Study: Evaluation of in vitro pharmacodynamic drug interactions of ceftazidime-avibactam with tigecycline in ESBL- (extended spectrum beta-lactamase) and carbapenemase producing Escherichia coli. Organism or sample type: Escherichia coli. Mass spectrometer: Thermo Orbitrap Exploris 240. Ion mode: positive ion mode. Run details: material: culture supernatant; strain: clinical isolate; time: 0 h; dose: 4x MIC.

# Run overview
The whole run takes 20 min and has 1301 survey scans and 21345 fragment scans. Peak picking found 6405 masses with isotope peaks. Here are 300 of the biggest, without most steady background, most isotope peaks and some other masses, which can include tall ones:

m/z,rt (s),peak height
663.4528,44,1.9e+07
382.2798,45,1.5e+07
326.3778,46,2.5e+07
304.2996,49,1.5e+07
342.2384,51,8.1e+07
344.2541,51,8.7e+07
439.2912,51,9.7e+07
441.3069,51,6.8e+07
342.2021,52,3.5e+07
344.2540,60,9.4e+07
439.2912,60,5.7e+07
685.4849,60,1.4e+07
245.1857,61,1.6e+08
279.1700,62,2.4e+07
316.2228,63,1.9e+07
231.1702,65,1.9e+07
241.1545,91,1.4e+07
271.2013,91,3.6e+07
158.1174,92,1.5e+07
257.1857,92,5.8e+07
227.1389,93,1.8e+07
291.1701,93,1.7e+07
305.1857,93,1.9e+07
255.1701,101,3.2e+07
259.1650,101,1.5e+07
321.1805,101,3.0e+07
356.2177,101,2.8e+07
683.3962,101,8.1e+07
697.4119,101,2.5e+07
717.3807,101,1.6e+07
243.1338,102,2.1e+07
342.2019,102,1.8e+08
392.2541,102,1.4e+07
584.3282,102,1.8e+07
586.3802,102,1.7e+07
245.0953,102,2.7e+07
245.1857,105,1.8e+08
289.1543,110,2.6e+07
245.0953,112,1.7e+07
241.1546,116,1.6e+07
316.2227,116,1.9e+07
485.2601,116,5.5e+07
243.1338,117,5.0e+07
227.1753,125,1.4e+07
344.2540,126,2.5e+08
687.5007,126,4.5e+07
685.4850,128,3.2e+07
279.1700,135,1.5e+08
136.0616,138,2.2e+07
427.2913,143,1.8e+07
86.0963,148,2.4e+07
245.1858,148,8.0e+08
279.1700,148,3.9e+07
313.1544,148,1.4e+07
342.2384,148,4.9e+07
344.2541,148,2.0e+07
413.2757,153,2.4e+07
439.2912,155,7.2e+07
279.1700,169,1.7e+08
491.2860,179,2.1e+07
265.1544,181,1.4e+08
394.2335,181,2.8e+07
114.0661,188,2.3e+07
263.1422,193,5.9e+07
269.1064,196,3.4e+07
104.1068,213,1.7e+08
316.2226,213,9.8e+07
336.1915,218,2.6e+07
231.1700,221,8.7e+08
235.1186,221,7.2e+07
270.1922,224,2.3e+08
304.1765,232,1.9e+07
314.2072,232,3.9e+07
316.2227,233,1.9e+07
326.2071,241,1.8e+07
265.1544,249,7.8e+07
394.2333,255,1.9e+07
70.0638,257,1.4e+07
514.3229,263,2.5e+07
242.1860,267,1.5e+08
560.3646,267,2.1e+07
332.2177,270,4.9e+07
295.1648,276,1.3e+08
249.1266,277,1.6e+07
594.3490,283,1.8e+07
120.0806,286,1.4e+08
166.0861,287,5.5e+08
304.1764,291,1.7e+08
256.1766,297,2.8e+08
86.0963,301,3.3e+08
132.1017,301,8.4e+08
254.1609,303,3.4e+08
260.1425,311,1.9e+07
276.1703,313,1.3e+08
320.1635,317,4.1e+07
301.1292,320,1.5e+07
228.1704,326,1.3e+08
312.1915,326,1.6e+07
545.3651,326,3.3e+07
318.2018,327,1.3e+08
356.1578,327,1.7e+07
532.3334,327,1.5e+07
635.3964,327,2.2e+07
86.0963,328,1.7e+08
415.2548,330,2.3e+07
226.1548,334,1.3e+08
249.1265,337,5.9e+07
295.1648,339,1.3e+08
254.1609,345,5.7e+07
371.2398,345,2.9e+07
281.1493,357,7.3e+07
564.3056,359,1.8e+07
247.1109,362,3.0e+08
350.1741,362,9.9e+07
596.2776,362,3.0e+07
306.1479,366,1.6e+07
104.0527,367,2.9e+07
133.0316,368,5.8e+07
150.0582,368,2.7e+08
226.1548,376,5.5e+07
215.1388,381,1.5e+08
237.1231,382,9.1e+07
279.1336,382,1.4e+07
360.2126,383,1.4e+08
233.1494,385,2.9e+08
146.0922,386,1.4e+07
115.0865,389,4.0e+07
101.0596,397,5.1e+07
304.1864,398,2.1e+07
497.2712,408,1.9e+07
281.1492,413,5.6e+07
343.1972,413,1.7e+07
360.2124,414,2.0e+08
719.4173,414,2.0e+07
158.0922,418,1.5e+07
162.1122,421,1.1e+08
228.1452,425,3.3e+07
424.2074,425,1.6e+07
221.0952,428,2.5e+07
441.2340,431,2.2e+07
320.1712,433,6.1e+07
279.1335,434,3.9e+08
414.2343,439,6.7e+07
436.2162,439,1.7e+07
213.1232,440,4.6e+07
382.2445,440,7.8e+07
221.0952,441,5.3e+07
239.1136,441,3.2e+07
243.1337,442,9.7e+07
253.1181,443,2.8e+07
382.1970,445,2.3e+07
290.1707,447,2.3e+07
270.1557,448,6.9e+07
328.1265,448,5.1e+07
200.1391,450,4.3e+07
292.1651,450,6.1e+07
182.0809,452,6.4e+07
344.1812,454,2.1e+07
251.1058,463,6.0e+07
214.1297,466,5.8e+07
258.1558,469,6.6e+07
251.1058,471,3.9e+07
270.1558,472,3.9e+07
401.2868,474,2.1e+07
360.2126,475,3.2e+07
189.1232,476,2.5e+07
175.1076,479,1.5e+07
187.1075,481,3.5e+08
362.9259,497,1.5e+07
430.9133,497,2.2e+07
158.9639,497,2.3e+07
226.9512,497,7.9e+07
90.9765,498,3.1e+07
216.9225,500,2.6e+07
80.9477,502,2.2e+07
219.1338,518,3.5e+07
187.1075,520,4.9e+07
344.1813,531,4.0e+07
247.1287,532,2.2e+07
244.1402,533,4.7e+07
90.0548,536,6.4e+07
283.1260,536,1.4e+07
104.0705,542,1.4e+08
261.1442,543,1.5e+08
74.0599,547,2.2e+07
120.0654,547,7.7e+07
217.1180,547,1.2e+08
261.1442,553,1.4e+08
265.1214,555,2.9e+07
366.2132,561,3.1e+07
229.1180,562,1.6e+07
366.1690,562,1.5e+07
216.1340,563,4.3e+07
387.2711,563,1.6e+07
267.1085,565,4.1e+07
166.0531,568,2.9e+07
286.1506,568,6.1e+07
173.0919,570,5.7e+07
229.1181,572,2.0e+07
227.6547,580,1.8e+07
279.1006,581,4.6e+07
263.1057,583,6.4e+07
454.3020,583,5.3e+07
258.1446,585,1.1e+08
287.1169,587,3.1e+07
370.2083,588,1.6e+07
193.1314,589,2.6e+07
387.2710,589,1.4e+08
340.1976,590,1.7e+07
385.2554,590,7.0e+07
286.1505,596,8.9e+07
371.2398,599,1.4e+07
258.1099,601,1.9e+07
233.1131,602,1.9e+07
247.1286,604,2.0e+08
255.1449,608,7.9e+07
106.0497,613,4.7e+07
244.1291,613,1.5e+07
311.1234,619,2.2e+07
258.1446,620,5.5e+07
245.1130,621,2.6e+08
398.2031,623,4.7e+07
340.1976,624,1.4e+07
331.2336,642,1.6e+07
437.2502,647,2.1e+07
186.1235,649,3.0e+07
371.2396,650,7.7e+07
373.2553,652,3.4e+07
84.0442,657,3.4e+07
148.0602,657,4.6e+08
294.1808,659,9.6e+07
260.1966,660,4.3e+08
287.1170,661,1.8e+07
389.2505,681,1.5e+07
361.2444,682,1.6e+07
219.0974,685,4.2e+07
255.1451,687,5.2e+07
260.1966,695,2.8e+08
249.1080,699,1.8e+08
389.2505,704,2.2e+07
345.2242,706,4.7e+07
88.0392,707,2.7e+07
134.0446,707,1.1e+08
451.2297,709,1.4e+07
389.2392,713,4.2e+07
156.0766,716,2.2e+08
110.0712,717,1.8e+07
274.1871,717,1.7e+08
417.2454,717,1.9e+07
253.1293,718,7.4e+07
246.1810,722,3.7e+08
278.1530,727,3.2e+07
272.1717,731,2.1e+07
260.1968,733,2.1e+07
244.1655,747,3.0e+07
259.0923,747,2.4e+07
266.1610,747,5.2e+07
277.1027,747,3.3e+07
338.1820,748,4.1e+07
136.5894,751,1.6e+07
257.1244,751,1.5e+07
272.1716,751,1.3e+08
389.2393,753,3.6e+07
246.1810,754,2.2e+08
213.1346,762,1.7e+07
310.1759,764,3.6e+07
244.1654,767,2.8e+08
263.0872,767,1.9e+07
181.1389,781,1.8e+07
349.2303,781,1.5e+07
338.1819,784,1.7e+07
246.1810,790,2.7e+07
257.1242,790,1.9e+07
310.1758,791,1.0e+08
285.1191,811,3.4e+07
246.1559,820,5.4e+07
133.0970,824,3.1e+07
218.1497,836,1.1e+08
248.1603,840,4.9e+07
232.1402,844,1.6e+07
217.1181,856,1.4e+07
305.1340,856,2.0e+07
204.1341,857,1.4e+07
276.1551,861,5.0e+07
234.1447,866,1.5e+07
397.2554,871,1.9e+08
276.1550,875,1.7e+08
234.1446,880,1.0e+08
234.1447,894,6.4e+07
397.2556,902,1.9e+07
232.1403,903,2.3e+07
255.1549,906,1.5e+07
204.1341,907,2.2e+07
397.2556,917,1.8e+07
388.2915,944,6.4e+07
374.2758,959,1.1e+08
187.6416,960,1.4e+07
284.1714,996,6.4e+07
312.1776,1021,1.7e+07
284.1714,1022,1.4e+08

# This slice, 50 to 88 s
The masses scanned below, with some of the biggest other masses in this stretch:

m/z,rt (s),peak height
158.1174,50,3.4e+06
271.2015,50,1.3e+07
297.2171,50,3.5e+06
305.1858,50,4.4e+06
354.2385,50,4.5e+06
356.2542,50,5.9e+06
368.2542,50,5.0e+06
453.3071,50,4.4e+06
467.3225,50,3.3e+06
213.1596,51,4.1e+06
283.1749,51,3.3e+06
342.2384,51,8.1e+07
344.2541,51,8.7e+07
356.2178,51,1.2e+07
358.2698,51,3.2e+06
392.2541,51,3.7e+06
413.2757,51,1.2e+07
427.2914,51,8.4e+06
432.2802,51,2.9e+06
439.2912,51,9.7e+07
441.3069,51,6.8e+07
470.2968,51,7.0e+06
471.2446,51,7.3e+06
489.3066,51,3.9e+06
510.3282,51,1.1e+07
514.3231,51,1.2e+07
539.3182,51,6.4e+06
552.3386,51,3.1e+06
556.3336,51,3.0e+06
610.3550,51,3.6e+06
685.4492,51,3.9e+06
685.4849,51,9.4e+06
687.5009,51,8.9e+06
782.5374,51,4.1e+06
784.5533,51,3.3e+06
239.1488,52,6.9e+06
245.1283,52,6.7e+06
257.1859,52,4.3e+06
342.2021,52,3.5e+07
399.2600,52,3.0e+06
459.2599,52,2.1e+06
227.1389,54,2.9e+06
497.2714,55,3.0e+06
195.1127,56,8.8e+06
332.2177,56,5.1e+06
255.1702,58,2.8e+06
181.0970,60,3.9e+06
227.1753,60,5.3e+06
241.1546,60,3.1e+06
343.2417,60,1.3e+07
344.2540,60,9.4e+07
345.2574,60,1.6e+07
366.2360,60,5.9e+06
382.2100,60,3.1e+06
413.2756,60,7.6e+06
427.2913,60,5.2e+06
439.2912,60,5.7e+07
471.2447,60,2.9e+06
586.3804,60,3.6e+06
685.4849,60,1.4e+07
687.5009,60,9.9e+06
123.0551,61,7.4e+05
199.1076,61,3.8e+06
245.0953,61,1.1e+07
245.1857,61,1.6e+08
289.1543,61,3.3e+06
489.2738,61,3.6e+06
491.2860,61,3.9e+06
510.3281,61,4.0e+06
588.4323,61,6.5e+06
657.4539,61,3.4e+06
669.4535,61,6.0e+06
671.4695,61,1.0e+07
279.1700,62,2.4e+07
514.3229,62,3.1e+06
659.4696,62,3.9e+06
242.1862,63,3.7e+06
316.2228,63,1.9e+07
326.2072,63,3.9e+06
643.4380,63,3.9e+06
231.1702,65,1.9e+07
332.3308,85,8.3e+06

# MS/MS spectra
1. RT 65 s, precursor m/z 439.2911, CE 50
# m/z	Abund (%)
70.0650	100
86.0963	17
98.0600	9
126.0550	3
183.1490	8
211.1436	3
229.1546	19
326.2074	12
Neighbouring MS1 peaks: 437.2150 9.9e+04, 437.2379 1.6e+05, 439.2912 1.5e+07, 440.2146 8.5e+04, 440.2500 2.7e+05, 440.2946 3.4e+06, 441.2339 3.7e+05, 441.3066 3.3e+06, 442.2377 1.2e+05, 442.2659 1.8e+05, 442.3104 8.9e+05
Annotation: Ion C22H39N4O5+, likely [M+H]+ of C22H38N4O5; structure open. Likely class: Polypeptides.
Peak formulas, by exact mass: 70.0650 = C4H8N+; 86.0963 = C5H12N+; 98.0600 = C5H8NO+; 183.1490 = C10H19N2O+; 229.1546 = C11H21N2O3+; 326.2074 = C16H28N3O4+ loss of C6H11NO
Ranked candidates for C22H38N4O5 [M+H]+: CC(C)CC(N)C(=O)N1CCCC1C(=O)N1CCCC1C(=O)NC(CC(C)C)C(=O)O: 4%; CCC(C)C(NC(=O)C1CCCN1C(=O)C1CCCN1C(=O)C(N)CC(C)C)C(=O)O (in silico): 4%; CCC(C)C(N)C(=O)N1CCCC1C(=O)N1CCCC1C(=O)NC(C(=O)O)C(C)CC (in silico): 3%; CCC(C)C(N)C(=O)N1CCCC1C(=O)N1CCCC1C(=O)NC(CC(C)C)C(=O)O (in silico): 3%; none of these: 86%

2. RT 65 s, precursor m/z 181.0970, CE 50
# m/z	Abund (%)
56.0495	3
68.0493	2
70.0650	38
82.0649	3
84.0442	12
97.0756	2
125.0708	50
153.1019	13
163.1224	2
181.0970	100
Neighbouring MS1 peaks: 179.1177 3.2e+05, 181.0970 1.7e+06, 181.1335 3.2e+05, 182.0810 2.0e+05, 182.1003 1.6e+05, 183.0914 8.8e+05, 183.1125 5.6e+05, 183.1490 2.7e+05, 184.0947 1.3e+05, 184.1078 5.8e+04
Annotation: Composition C9H13N2O2+; not identified further.
Peak formulas, by exact mass: 56.0495 = C3H6N+ loss of C6H7NO2; 68.0493 = C4H6N+ loss of C5H7NO2; 70.0650 = C4H8N+ loss of C5H5NO2; 82.0649 = C5H8N+ loss of C4H5NO2; 84.0442 = C4H6NO+ loss of C5H7NO; 97.0756 = C5H9N2+ loss of C4H4O2; 125.0708 = C6H9N2O+ loss of C3H4O; 153.1019 = C8H13N2O+ loss of CO; 181.0970 = precursor

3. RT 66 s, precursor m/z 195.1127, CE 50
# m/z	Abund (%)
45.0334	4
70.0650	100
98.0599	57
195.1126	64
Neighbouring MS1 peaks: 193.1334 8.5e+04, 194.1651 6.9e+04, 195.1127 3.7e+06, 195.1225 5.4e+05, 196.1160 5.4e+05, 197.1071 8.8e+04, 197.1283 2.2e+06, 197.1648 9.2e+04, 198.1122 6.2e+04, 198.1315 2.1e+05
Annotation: Composition C10H15N2O2+; not identified further.
Peak formulas, by exact mass: 45.0334 = C2H5O+ loss of C8H10N2O; 70.0650 = C4H8N+ loss of C6H7NO2; 98.0599 = C5H8NO+ loss of C5H7NO; 195.1126 = precursor

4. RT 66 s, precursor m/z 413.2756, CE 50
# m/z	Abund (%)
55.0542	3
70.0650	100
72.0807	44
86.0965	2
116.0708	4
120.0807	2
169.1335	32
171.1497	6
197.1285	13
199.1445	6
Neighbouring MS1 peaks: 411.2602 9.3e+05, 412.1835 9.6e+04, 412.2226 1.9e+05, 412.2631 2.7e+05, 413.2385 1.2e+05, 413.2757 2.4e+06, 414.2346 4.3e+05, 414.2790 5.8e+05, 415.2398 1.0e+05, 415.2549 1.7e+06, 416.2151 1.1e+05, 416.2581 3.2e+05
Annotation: Ion C20H37N4O5+, likely [M+H]+ of C20H36N4O5; structure open. Likely class: Polypeptides.
Peak formulas, by exact mass: 70.0650 = C4H8N+; 72.0807 = C4H10N+; 116.0708 = C5H10NO2+; 169.1335 = C9H17N2O+; 171.1497 = C9H19N2O+; 197.1285 = C10H17N2O2+; 199.1445 = C10H19N2O2+
Ranked candidates for C20H36N4O5 [M+H]+: CC(C)C(NC(=O)C(NC(=O)C(NC(=O)C1CCCN1)C(C)C)C(C)C)C(=O)O (in silico): 20%; none of these: 80%

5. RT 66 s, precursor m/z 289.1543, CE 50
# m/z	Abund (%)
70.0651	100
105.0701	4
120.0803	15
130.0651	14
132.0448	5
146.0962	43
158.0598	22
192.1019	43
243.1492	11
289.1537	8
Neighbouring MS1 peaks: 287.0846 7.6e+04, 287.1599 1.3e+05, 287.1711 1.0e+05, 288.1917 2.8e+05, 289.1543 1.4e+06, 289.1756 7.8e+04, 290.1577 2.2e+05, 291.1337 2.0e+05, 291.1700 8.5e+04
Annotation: Ion C16H21N2O3+, likely [M+H]+ of C16H20N2O3; structure open. Likely class: Carboxylic acids and derivatives.
Peak formulas, by exact mass: 70.0651 = C4H8N+; 120.0803 = C8H10N+ loss of C8H11NO3; 130.0651 = C9H8N+ loss of C7H13NO3; 132.0448 = C8H6NO+ loss of C8H15NO2; 146.0962 = C10H12N+ loss of C6H9NO3; 158.0598 = C10H8NO+ loss of C6H13NO2; 192.1019 = C11H14NO2+ loss of C5H7NO; 243.1492 = C15H19N2O+ loss of CH2O2; 289.1537 = precursor

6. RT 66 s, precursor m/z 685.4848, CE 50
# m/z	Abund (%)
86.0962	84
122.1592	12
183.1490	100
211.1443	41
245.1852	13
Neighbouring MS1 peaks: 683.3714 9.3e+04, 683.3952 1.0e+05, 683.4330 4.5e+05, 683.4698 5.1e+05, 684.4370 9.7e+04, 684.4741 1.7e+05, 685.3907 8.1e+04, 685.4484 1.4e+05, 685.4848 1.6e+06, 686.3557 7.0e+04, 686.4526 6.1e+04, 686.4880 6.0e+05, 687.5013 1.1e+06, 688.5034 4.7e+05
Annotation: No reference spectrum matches. Tentative formulas, best first: C33H69N2O12+ 0.29. Fragments with one fitting formula: 86.0962 C5H12N+. Possible markers: 86.0962 (leucine or isoleucine immonium).

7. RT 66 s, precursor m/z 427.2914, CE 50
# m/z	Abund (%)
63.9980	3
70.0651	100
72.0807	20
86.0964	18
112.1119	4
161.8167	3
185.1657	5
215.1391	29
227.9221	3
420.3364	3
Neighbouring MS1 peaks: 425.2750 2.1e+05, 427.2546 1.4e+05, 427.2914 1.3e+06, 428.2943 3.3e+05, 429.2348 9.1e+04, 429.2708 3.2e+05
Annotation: Ion C21H39N4O5+, likely [M+H]+ of C21H38N4O5; structure open. Likely class: Polypeptides.
Peak formulas, by exact mass: 70.0651 = C4H8N+; 72.0807 = C4H10N+; 86.0964 = C5H12N+; 112.1119 = C7H14N+; 185.1657 = C10H21N2O+; 215.1391 = C10H19N2O3+
Ranked candidates for C21H38N4O5 [M+H]+: CC(C)CC(NC(=O)C(N)C(C)C)C(=O)N1CCCC1C(=O)NC(C(=O)O)C(C)C: 15%; CCC(C)C(NC(=O)C(N)C(C)C)C(=O)N1CCCC1C(=O)NC(C(=O)O)C(C)C (in silico): 7%; none of these: 78%

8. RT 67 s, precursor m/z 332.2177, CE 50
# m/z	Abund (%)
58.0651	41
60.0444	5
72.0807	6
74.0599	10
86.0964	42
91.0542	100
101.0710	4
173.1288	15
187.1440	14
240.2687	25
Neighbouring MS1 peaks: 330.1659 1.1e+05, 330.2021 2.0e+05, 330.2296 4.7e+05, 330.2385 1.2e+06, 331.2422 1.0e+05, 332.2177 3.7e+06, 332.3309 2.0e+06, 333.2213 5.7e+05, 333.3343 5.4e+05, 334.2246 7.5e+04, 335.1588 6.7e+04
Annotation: Ion C15H30N3O5+, likely [M+H]+ of C15H29N3O5; structure open.
Peak formulas, by exact mass: 58.0651 = C3H8N+; 60.0444 = C2H6NO+; 72.0807 = C4H10N+; 74.0599 = C3H8NO+; 86.0964 = C5H12N+; 91.0542 = C7H7+; 173.1288 = C8H17N2O2+ loss of C7H13NO3; 187.1440 = C9H19N2O2+ loss of C6H11NO3
Ranked candidates for C15H29N3O5 [M+H]+: Ile-Thr-Val, CCC(C)C(N)C(=O)NC(C(=O)NC(C(=O)O)C(C)C)C(C)O: 50%; Leu-Thr-Val, CC(C)CC(N)C(=O)NC(C(=O)NC(C(=O)O)C(C)C)C(C)O: 8%; none of these: 42%

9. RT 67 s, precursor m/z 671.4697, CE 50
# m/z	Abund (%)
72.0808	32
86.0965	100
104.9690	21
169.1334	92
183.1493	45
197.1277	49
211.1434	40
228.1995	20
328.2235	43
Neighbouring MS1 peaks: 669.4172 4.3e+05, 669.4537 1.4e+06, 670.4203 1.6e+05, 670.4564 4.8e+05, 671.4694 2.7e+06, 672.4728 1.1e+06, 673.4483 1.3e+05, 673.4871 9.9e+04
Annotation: Formula C34H61ClF2N8O ([M+H]+), rings plus double bonds: 7. No structure assigned.
Peak formulas, by exact mass: 72.0808 = C4H10N+; 86.0965 = C5H12N+; 169.1334 = C9H17N2O+; 183.1493 = C10H19N2O+; 328.2235 = C17H26N7+

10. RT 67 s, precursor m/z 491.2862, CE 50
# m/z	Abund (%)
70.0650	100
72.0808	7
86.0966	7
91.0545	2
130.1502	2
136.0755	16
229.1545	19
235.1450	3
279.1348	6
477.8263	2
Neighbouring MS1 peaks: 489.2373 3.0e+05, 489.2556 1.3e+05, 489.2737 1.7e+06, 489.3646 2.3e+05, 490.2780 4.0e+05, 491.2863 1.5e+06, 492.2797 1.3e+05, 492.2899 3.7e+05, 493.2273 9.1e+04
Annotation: Ion C25H39N4O6+, likely [M+H]+ of C25H38N4O6; structure open. Likely class: Polypeptides.
Peak formulas, by exact mass: 70.0650 = C4H8N+; 72.0808 = C4H10N+; 86.0966 = C5H12N+; 136.0755 = C8H10NO+; 229.1545 = C11H21N2O3+
Ranked candidates for C25H38N4O6 [M+H]+: CC(C)CC(NC(=O)C(N)C(C)C)C(=O)N1CCCC1C(=O)NC(Cc1ccc(O)cc1)C(=O)O (in silico): 7%; CCC(C)C(NC(=O)C(N)C(C)C)C(=O)N1CCCC1C(=O)NC(Cc1ccc(O)cc1)C(=O)O (in silico): 5%; none of these: 88%

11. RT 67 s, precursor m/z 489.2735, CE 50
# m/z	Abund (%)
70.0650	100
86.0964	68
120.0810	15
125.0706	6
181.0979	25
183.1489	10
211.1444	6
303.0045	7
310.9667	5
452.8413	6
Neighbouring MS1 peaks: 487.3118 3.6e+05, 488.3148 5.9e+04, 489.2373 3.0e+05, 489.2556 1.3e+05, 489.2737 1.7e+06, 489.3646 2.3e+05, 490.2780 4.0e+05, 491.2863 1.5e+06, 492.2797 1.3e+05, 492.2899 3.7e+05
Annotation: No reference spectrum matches. No confident formula. Fragments with one fitting formula: 125.0706 C6H9N2O+, 120.0810 C8H10N+, 86.0964 C5H12N+, 70.0650 C4H8N+. Possible markers: 86.0964 (leucine or isoleucine immonium), 70.0650 (proline immonium).

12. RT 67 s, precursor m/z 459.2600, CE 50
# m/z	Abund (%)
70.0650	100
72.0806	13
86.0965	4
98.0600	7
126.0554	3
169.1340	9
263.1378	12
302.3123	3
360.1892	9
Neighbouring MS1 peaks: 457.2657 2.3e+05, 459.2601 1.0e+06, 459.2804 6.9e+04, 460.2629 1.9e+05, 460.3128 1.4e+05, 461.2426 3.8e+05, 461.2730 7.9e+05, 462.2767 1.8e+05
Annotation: Ion C24H35N4O5+, likely [M+H]+ of C24H34N4O5; structure open. Likely class: Polypeptides.
Peak formulas, by exact mass: 70.0650 = C4H8N+; 72.0806 = C4H10N+; 98.0600 = C5H8NO+; 169.1340 = C9H17N2O+
Ranked candidates for C24H34N4O5 [M+H]+: CC(C)C(N)C(=O)N1CCCC1C(=O)N1CCCC1C(=O)NC(Cc1ccccc1)C(=O)O (in silico): 22%; none of these: 78%

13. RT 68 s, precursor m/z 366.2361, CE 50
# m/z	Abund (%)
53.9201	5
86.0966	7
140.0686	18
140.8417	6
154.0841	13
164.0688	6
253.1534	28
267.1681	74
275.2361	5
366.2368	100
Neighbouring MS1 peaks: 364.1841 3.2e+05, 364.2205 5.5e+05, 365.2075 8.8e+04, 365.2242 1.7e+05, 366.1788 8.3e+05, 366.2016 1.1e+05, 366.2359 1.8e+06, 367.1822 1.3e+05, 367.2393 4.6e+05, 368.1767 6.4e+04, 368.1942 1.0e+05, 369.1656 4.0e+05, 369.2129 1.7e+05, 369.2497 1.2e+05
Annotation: Ion C17H33N3NaO4+, likely [M+Na]+ of C17H33N3O4; structure open.
Peak formulas, by exact mass: 86.0966 = C5H12N+; 140.0686 = C5H11NNaO2+; 154.0841 = C6H13NNaO2+; 164.0688 = C7H11NNaO2+; 267.1681 = C12H24N2NaO3+ loss of C5H9NO; 366.2368 = precursor

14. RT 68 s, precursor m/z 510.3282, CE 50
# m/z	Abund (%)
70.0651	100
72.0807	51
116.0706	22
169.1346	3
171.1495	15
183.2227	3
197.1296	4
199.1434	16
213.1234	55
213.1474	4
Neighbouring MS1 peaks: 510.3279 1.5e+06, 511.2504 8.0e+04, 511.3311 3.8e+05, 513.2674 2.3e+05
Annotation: Composition C25H44N5O6+; not identified further. Likely class: Polypeptides.
Peak formulas, by exact mass: 70.0651 = C4H8N+; 72.0807 = C4H10N+; 116.0706 = C5H10NO2+; 171.1495 = C9H19N2O+; 199.1434 = C10H19N2O2+; 213.1234 = C10H17N2O3+

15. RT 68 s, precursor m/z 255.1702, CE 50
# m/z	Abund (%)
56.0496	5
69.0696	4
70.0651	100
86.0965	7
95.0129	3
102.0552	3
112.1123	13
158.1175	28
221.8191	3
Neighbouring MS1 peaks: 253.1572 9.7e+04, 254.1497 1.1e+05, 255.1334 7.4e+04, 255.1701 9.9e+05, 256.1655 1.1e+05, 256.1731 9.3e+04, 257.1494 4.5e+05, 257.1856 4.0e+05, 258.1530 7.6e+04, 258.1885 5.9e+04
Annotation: Ion C13H23N2O3+, likely [M+H]+ of C13H22N2O3; structure open. Likely class: Carboxylic acids and derivatives.
Peak formulas, by exact mass: 56.0496 = C3H6N+ loss of C10H17NO3; 70.0651 = C4H8N+ loss of C9H15NO3; 86.0965 = C5H12N+ loss of C8H11NO3; 112.1123 = C7H14N+ loss of C6H9NO3; 158.1175 = C8H16NO2+ loss of C5H7NO

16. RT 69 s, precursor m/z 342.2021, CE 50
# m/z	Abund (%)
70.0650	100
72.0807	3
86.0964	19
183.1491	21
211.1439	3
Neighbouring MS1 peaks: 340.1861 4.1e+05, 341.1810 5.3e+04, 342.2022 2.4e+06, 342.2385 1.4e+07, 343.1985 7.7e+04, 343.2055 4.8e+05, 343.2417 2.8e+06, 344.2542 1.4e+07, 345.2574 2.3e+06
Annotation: Ion C16H28N3O5+, likely [M+H]+ of C16H27N3O5; structure open.
Peak formulas, by exact mass: 70.0650 = C4H8N+; 86.0964 = C5H12N+; 183.1491 = C10H19N2O+ loss of C6H9NO4

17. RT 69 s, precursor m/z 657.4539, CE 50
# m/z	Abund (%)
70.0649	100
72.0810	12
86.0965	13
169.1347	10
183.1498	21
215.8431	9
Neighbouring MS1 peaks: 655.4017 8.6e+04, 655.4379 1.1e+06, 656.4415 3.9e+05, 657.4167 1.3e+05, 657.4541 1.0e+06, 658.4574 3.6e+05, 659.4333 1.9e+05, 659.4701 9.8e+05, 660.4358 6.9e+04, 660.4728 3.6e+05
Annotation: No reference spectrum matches. No confident formula. Fragments with one fitting formula: 86.0965 C5H12N+, 72.0810 C4H10N+, 70.0649 C4H8N+. Possible markers: 70.0649 (proline immonium).

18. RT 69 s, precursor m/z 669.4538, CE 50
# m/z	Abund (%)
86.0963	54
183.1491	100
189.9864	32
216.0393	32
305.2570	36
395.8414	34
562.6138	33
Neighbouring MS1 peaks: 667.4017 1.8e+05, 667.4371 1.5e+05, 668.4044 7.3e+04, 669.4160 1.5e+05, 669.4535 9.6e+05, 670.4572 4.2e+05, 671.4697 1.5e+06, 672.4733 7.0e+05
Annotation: Tentative composition C33H61N6O8+. A better scan would help confirm this.
Peak formulas, by exact mass: 86.0963 = C5H12N+; 183.1491 = C10H19N2O+; 189.9864 = C4H2N2O7+•; 216.0393 = C10H6N3O3+; 305.2570 = C17H31N5+•

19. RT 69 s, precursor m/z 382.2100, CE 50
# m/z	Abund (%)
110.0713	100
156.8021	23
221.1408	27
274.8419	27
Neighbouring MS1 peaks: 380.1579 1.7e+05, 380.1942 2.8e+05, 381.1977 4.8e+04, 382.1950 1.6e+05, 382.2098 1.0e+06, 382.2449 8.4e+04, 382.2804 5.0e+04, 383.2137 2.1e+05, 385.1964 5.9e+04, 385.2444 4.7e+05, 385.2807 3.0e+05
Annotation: Appears at about the same time as scan 13, and together they fit one molecule, C17H33N3O4, as [M+Na]+ there and [M+K]+ here. Tentatively Leu-Ile-Val, CCC(C)C(NC(=O)C(N)CC(C)C)C(=O)NC(C(=O)O)C(C)C or a related isomer (C17H33N3O4, [M+K]+). Another ion of the same compound would help confirm this.
Peak formulas, by exact mass: 110.0713 = C5H8N3+

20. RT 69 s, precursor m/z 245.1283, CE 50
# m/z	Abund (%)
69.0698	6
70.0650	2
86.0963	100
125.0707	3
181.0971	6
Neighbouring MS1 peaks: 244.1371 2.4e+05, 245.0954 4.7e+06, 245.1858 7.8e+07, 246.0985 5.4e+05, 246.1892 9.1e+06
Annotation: Tentatively cyclo(L-Phe-D-Pro), O=C1NC(Cc2ccccc2)C(=O)N2CCCC12 or a related isomer (C14H16N2O2, [M+H]+). The spectrum may be mixed.
Peak formulas, by exact mass: 69.0698 = C5H9+ loss of C9H8N2O2; 86.0963 = C5H12N+ loss of C9H5NO2; 181.0971 = C9H13N2O2+ loss of C5H4
Ranked candidates for C14H16N2O2 [M+H]+: cyclo(L-Phe-D-Pro), O=C1NC(Cc2ccccc2)C(=O)N2CCCC12: 44%; none of these: 56%

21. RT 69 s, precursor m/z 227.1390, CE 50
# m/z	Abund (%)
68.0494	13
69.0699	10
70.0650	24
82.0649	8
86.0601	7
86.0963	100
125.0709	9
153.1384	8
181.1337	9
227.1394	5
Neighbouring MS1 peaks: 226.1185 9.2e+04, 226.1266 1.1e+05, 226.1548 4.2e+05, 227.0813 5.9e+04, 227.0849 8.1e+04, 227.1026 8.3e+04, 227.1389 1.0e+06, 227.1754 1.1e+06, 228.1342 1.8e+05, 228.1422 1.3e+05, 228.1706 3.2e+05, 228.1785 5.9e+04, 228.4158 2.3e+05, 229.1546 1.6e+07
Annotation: Ion C11H19N2O3+, likely [M+H]+ of C11H18N2O3; structure open. Likely class: Carboxylic acids and derivatives. The spectrum may be mixed.
Peak formulas, by exact mass: 68.0494 = C4H6N+ loss of C7H13NO3; 69.0699 = C5H9+ loss of C6H10N2O3; 70.0650 = C4H8N+ loss of C7H11NO3; 82.0649 = C5H8N+ loss of C6H11NO3; 86.0601 = C4H8NO+ loss of C7H11NO2; 86.0963 = C5H12N+ loss of C6H7NO3; 125.0709 = C6H9N2O+ loss of C5H10O2; 153.1384 = C9H17N2+ loss of C2H2O3; 181.1337 = C10H17N2O+ loss of CH2O2; 227.1394 = precursor
Ranked candidates for C11H18N2O3 [M+H]+: CCC(C)C1NC(=O)C2C(O)CCN2C1=O: 8%; CCC(C)C1NC(=O)C2CCC(O)N2C1=O: 5%; cyclo(2-Hydroxy-Pro-Leu), CC(C)CC1NC(=O)C2(O)CCCN2C1=O: 4%; Staphyloamide A, CCC(C)C1NC(=O)C2(O)CCCN2C1=O: 4%; CC(C)CC1NC(=O)C2C(O)CCN2C1=O: 3%; none of these: 76%

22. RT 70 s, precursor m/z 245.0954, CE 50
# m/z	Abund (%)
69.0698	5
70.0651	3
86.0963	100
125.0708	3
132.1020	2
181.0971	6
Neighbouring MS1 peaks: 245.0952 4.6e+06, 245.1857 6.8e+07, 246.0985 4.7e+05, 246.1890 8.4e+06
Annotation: Ion C10H17N2O3S+, likely [M+H]+ of C10H16N2O3S; structure open. Likely class: Carboxylic acids and derivatives. The spectrum may be mixed.
Peak formulas, by exact mass: 69.0698 = C5H9+ loss of C5H8N2O3S; 86.0963 = C5H12N+ loss of C5H5NO3S; 181.0971 = C9H13N2O2+ loss of CH4OS
Ranked candidates for C10H16N2O3S [M+H]+: Cyclo(L-Pro-OMet), C[S+]([O-])CCC1NC(=O)C2CCCN2C1=O: 15%; none of these: 85%

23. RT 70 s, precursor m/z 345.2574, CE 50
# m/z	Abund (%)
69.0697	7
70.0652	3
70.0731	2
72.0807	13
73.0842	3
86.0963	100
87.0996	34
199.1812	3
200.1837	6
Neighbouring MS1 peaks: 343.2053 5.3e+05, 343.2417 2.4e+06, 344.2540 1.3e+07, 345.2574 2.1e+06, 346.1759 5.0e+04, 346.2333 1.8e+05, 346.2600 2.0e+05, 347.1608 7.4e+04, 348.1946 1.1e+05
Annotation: Tentatively Leu-Ile-Val, CCC(C)C(NC(=O)C(N)CC(C)C)C(=O)NC(C(=O)O)C(C)C or a related isomer (C17H33N3O4, [M+H]+). What was isolated is the M+1 isotope of that ion.

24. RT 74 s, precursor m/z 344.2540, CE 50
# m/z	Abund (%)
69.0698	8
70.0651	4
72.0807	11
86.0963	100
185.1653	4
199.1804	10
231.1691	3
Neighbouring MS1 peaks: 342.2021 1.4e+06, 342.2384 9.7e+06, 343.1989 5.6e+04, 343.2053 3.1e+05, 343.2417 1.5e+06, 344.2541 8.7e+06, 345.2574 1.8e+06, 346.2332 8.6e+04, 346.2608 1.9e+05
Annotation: Elutes with scan 19, and the two masses fit one molecule, C17H33N3O4, as [M+K]+ there and [M+H]+ here. So this ion is probably C17H34N3O4+.
Peak formulas, by exact mass: 69.0698 = C5H9+; 72.0807 = C4H10N+; 86.0963 = C5H12N+; 185.1653 = C10H21N2O+ loss of C7H13NO3; 199.1804 = C11H23N2O+ loss of C6H11NO3
Ranked candidates for C17H33N3O4 [M+H]+: Ile-Ile-Val, CCC(C)C(N)C(=O)NC(C(=O)NC(C(=O)O)C(C)C)C(C)CC: 18%; Leu-Ile-Val, CCC(C)C(NC(=O)C(N)CC(C)C)C(=O)NC(C(=O)O)C(C)C: 7%; Ile-Leu-Val, CCC(C)C(N)C(=O)NC(CC(C)C)C(=O)NC(C(=O)O)C(C)C: 7%; Leu-Leu-Val, CC(C)CC(N)C(=O)NC(CC(C)C)C(=O)NC(C(=O)O)C(C)C: 5%; none of these: 63%

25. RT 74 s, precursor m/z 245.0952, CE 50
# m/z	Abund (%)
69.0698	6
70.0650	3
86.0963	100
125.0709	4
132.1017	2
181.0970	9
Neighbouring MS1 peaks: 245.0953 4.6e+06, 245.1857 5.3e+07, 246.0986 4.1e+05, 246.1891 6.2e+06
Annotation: Ion C10H17N2O3S+, likely [M+H]+ of C10H16N2O3S; structure open. Likely class: Carboxylic acids and derivatives. The spectrum may be mixed.
Peak formulas, by exact mass: 69.0698 = C5H9+ loss of C5H8N2O3S; 86.0963 = C5H12N+ loss of C5H5NO3S; 125.0709 = C6H9N2O+ loss of C4H8O2S; 181.0970 = C9H13N2O2+ loss of CH4OS
Ranked candidates for C10H16N2O3S [M+H]+: Cyclo(L-Pro-OMet), C[S+]([O-])CCC1NC(=O)C2CCCN2C1=O: 15%; none of these: 85%

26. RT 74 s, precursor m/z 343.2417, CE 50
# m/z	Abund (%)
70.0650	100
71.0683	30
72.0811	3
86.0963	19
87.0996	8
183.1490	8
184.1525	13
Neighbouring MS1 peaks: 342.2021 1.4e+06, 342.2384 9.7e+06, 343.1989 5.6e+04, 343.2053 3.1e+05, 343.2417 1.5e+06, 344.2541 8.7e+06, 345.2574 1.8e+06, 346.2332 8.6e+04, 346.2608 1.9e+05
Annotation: Tentatively diprotin A, CCC(C)C(N)C(=O)N1CCCC1C(=O)NC(C(=O)O)C(C)CC or a related isomer (C17H31N3O4, [M+H]+). Likely class: Carboxylic acids and derivatives. What was isolated is the M+1 isotope of that ion.

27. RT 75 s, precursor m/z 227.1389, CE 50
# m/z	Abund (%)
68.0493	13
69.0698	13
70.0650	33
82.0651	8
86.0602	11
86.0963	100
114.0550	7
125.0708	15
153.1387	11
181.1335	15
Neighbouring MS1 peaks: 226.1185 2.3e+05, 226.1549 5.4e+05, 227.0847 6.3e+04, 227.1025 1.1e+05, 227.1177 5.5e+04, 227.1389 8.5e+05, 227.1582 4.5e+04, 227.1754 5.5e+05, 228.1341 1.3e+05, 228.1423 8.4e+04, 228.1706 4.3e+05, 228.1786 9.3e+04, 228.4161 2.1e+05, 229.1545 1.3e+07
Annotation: Ion C11H19N2O3+, likely [M+H]+ of C11H18N2O3; structure open. Likely class: Carboxylic acids and derivatives. The spectrum may be mixed.
Peak formulas, by exact mass: 68.0493 = C4H6N+ loss of C7H13NO3; 69.0698 = C5H9+ loss of C6H10N2O3; 70.0650 = C4H8N+ loss of C7H11NO3; 82.0651 = C5H8N+ loss of C6H11NO3; 86.0602 = C4H8NO+ loss of C7H11NO2; 86.0963 = C5H12N+ loss of C6H7NO3; 114.0550 = C5H8NO2+ loss of C6H11NO; 125.0708 = C6H9N2O+ loss of C5H10O2; 153.1387 = C9H17N2+ loss of C2H2O3; 181.1335 = C10H17N2O+ loss of CH2O2
Ranked candidates for C11H18N2O3 [M+H]+: CCC(C)C1NC(=O)C2C(O)CCN2C1=O: 8%; CCC(C)C1NC(=O)C2CCC(O)N2C1=O: 5%; cyclo(2-Hydroxy-Pro-Leu), CC(C)CC1NC(=O)C2(O)CCCN2C1=O: 4%; Staphyloamide A, CCC(C)C1NC(=O)C2(O)CCCN2C1=O: 4%; CC(C)CC1NC(=O)C2C(O)CCN2C1=O: 3%; none of these: 76%

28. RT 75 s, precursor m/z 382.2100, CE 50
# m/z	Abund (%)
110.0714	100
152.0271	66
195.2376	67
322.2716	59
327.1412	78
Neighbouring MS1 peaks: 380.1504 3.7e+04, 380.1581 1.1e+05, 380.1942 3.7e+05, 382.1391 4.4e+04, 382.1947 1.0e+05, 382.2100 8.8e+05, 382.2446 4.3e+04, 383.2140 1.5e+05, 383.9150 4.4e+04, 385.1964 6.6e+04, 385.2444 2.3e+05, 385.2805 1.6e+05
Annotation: Appears at about the same time as scan 13, and together they fit one molecule, C17H33N3O4, as [M+Na]+ there and [M+K]+ here. That would make the ion C17H33KN3O4+.

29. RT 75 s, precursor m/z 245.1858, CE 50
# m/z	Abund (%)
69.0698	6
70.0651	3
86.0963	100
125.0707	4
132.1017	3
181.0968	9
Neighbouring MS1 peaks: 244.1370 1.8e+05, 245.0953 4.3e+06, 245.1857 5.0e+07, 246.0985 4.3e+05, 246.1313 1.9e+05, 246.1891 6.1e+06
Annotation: Tentatively H-Leu-Ile-OH, CCC(C)C(NC(=O)C(N)CC(C)C)C(=O)O or a related isomer (C12H24N2O3, [M+H]+). Likely class: Carboxylic acids and derivatives.
Peak formulas, by exact mass: 69.0698 = C5H9+ loss of C7H16N2O3; 86.0963 = C5H12N+ loss of C7H13NO3; 125.0707 = C6H9N2O+

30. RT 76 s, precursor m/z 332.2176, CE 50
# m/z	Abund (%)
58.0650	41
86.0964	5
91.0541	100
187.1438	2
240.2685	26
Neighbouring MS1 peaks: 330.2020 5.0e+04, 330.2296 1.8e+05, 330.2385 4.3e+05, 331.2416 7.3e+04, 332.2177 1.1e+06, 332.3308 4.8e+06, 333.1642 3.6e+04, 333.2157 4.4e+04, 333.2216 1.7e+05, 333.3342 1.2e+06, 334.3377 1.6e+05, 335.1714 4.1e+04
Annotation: Ion C15H30N3O5+, likely [M+H]+ of C15H29N3O5; structure open. A better scan would help confirm this. The spectrum may be mixed.
Peak formulas, by exact mass: 58.0650 = C3H8N+; 86.0964 = C5H12N+; 91.0541 = C7H7+
Ranked candidates for C15H29N3O5 [M+H]+: Ile-Thr-Val, CCC(C)C(N)C(=O)NC(C(=O)NC(C(=O)O)C(C)C)C(C)O: 45%; Leu-Thr-Val, CC(C)CC(N)C(=O)NC(C(=O)NC(C(=O)O)C(C)C)C(C)O: 7%; none of these: 48%

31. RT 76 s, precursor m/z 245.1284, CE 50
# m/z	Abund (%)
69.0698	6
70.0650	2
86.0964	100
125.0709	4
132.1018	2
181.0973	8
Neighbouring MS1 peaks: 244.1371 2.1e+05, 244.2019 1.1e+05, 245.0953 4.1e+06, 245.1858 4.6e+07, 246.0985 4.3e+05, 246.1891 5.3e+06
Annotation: Tentatively cyclo(L-Phe-D-Pro), O=C1NC(Cc2ccccc2)C(=O)N2CCCC12 or a related isomer (C14H16N2O2, [M+H]+). The spectrum may be mixed.
Peak formulas, by exact mass: 69.0698 = C5H9+ loss of C9H8N2O2; 86.0964 = C5H12N+ loss of C9H5NO2; 181.0973 = C9H13N2O2+ loss of C5H4
Ranked candidates for C14H16N2O2 [M+H]+: cyclo(L-Phe-D-Pro), O=C1NC(Cc2ccccc2)C(=O)N2CCCC12: 44%; none of these: 56%

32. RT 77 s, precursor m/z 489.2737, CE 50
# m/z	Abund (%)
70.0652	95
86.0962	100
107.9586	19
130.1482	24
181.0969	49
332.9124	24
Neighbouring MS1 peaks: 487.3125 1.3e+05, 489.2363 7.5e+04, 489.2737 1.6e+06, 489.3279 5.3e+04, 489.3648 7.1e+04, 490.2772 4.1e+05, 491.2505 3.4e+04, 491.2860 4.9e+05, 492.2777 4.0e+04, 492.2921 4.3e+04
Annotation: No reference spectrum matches. Tentative formulas, best first: C30H37N2O4+ 0.09. Fragments with one fitting formula: 86.0962 C5H12N+, 70.0652 C4H8N+. Possible markers: 86.0962 (leucine or isoleucine immonium), 70.0652 (proline immonium).

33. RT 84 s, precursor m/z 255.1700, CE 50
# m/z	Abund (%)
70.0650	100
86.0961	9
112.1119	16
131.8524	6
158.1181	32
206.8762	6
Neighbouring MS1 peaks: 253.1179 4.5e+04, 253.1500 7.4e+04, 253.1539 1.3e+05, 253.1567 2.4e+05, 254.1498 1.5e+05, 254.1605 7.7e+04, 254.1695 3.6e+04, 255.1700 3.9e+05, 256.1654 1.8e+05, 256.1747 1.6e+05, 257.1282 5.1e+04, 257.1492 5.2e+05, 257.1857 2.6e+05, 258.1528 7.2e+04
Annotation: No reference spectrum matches. No confident formula. Fragments with one fitting formula: 112.1119 C7H14N+, 86.0961 C5H12N+, 70.0650 C4H8N+. Possible markers: 70.0650 (proline immonium).

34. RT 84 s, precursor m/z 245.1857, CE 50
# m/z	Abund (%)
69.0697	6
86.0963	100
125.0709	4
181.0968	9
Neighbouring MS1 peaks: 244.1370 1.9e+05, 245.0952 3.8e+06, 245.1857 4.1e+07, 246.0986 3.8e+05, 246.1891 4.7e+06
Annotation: Tentatively H-Leu-Ile-OH, CCC(C)C(NC(=O)C(N)CC(C)C)C(=O)O or a related isomer (C12H24N2O3, [M+H]+). Likely class: Carboxylic acids and derivatives.
Peak formulas, by exact mass: 69.0697 = C5H9+ loss of C7H16N2O3; 86.0963 = C5H12N+ loss of C7H13NO3; 125.0709 = C6H9N2O+

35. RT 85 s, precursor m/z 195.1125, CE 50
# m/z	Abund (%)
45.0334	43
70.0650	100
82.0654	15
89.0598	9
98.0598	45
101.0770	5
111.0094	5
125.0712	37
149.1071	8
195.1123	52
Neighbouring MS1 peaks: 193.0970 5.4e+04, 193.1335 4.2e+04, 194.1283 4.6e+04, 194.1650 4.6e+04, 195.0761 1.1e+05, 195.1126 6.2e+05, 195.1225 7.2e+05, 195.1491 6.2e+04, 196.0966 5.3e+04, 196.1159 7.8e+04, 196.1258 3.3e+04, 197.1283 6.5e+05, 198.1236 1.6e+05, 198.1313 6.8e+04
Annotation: Tentatively O=C1C2CCCN2C(=O)C2CCCN12 or a related isomer (C10H14N2O2, [M+H]+). The spectrum may be mixed.
Peak formulas, by exact mass: 45.0334 = C2H5O+ loss of C8H10N2O; 70.0650 = C4H8N+ loss of C6H7NO2; 82.0654 = C5H8N+ loss of C5H7NO2; 98.0598 = C5H8NO+ loss of C5H7NO; 125.0712 = C6H9N2O+ loss of C4H6O; 149.1071 = C9H13N2+ loss of CH2O2; 195.1123 = precursor
Ranked candidates for C10H14N2O2 [M+H]+: O=C1C2CCCN2C(=O)C2CCCN12: 27%; C=CCC1NC(=O)C2CCCN2C1=O: 5%; none of these: 68%

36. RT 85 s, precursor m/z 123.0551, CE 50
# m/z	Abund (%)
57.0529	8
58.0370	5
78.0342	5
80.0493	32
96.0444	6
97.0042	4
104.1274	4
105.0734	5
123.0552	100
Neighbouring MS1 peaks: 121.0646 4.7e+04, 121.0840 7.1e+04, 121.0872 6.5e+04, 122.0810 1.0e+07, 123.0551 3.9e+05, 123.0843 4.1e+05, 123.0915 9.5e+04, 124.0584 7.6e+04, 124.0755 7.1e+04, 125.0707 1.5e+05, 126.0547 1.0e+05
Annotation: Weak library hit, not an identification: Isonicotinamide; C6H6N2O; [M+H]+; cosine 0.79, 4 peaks. No confident formula. Precursor loses HNCO to 80.0493. Fragments with one fitting formula: 96.0444 C5H6NO+, 80.0493 C5H6N+, 78.0342 C5H4N+. The spectrum may be mixed.

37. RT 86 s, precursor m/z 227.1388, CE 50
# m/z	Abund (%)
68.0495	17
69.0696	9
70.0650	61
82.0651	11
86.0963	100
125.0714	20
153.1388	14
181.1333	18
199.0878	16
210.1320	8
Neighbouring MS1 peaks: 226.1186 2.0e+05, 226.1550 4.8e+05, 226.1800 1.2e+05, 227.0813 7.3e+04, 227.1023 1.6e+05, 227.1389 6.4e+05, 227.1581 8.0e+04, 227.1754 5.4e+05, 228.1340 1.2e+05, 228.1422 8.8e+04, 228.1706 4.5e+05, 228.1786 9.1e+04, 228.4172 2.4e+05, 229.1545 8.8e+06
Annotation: Ion C11H19N2O3+, likely [M+H]+ of C11H18N2O3; structure open. Likely class: Carboxylic acids and derivatives. The spectrum may be mixed.
Peak formulas, by exact mass: 68.0495 = C4H6N+ loss of C7H13NO3; 69.0696 = C5H9+ loss of C6H10N2O3; 70.0650 = C4H8N+ loss of C7H11NO3; 82.0651 = C5H8N+ loss of C6H11NO3; 86.0963 = C5H12N+ loss of C6H7NO3; 125.0714 = C6H9N2O+ loss of C5H10O2; 153.1388 = C9H17N2+ loss of C2H2O3; 181.1333 = C10H17N2O+ loss of CH2O2
Ranked candidates for C11H18N2O3 [M+H]+: CCC(C)C1NC(=O)C2C(O)CCN2C1=O: 8%; CCC(C)C1NC(=O)C2CCC(O)N2C1=O: 5%; cyclo(2-Hydroxy-Pro-Leu), CC(C)CC1NC(=O)C2(O)CCCN2C1=O: 4%; Staphyloamide A, CCC(C)C1NC(=O)C2(O)CCCN2C1=O: 4%; CC(C)CC1NC(=O)C2C(O)CCN2C1=O: 3%; none of these: 76%

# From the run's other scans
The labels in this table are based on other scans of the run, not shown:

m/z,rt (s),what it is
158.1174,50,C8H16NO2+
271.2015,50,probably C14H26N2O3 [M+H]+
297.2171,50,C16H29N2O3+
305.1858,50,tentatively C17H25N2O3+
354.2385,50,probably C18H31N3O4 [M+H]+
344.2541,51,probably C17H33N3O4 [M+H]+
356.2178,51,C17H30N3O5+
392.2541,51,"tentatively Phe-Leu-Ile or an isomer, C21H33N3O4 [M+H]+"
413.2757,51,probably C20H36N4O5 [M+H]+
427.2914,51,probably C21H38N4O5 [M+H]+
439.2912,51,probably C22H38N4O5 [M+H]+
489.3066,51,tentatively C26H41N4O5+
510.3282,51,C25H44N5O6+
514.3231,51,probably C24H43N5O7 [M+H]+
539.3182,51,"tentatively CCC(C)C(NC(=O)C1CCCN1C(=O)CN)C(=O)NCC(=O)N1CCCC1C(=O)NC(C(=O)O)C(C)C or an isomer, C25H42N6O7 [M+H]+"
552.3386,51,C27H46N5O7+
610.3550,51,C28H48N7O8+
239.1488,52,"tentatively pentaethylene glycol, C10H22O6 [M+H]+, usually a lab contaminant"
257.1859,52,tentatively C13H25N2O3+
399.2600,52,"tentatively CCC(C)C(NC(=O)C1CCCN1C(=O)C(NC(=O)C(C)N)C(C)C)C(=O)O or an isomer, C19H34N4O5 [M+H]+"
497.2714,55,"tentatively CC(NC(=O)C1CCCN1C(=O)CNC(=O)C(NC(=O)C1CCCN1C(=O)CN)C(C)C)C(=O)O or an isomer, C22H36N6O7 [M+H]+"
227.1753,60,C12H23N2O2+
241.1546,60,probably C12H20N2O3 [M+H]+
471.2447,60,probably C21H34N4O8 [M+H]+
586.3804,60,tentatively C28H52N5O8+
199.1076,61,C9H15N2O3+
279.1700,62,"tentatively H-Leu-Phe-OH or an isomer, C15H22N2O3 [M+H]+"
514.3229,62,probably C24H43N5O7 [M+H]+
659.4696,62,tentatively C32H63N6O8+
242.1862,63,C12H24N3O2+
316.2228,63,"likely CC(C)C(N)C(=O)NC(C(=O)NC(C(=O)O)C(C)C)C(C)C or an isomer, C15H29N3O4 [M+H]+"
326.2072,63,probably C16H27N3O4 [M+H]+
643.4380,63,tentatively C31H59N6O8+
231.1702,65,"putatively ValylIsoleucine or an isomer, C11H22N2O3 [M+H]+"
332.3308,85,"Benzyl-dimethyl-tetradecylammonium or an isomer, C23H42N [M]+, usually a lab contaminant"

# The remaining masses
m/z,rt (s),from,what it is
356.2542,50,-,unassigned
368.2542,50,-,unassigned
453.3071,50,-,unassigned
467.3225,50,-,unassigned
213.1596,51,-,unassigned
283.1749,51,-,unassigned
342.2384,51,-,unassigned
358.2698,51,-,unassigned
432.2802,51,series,"likely a PEG-type polymer or detergent, in a series 44.026 Da apart in neutral mass"
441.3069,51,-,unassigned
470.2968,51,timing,probably [2M+NH4]+ of the molecule that gives 227.1389 (C11H18N2O3)
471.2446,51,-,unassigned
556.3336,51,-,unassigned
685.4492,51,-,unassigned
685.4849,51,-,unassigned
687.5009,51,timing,probably [2M+H]+ of the molecule that gives 344.2541 (C17H33N3O4)
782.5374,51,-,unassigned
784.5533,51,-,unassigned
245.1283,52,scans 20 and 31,"tentatively cyclo(L-Phe-D-Pro) or an isomer, C14H16N2O2 [M+H]+ (the spectrum may be mixed)"
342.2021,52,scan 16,probably C16H27N3O5 [M+H]+
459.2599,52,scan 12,probably C24H34N4O5 [M+H]+
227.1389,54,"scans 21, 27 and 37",probably C11H18N2O3 [M+H]+ (the spectrum may be mixed)
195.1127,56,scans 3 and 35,"tentatively O=C1C2CCCN2C(=O)C2CCCN12 or an isomer, C10H14N2O2 [M+H]+ (the spectrum may be mixed)"
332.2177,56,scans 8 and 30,probably C15H29N3O5 [M+H]+
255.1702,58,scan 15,probably C13H22N2O3 [M+H]+
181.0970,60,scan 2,C9H13N2O2+
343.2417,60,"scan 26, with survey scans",probably an isotope peak of 342.2384
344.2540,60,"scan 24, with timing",probably [M+H]+ of the molecule that gives 382.2100 (tentatively Leu-Ile-Val or an isomer)
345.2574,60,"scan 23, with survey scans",probably an isotope peak of 344.2540
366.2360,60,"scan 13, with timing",probably [M+Na]+ of the molecule that gives 382.2100 (tentatively Leu-Ile-Val or an isomer)
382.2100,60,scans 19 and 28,"tentatively Leu-Ile-Val or an isomer, C17H33N3O4 [M+K]+"
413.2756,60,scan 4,probably C20H36N4O5 [M+H]+
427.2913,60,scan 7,probably C21H38N4O5 [M+H]+
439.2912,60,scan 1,probably C22H38N4O5 [M+H]+
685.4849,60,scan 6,unassigned
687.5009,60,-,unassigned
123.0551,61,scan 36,unassigned
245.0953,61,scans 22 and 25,probably C10H16N2O3S [M+H]+ (the spectrum may be mixed)
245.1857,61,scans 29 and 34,"tentatively H-Leu-Ile-OH or an isomer, C12H24N2O3 [M+H]+"
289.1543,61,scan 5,probably C16H20N2O3 [M+H]+
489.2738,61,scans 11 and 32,unassigned
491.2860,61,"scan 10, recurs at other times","probably C25H38N4O6 [M+H]+ (perhaps background, or a peak's tail)"
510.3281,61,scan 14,C25H44N5O6+
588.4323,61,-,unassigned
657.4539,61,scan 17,unassigned
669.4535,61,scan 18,tentatively C33H61N6O8+
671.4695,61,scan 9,probably C34H61ClF2N8O [M+H]+

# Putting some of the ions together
- At 51 s, 2 masses probably come from one molecule, C17H33N3O4: 344.2541 [M+H]+ and 687.5009 [2M+H]+.
- At 54 s, 2 masses probably come from one molecule, C11H18N2O3: 227.1389 [M+H]+ and 470.2968 [2M+NH4]+.
- At 60 s, 3 masses probably come from one molecule, tentatively Leu-Ile-Val or an isomer (C17H33N3O4): 382.2100 [M+K]+, 344.2540 [M+H]+ and 366.2360 [M+Na]+.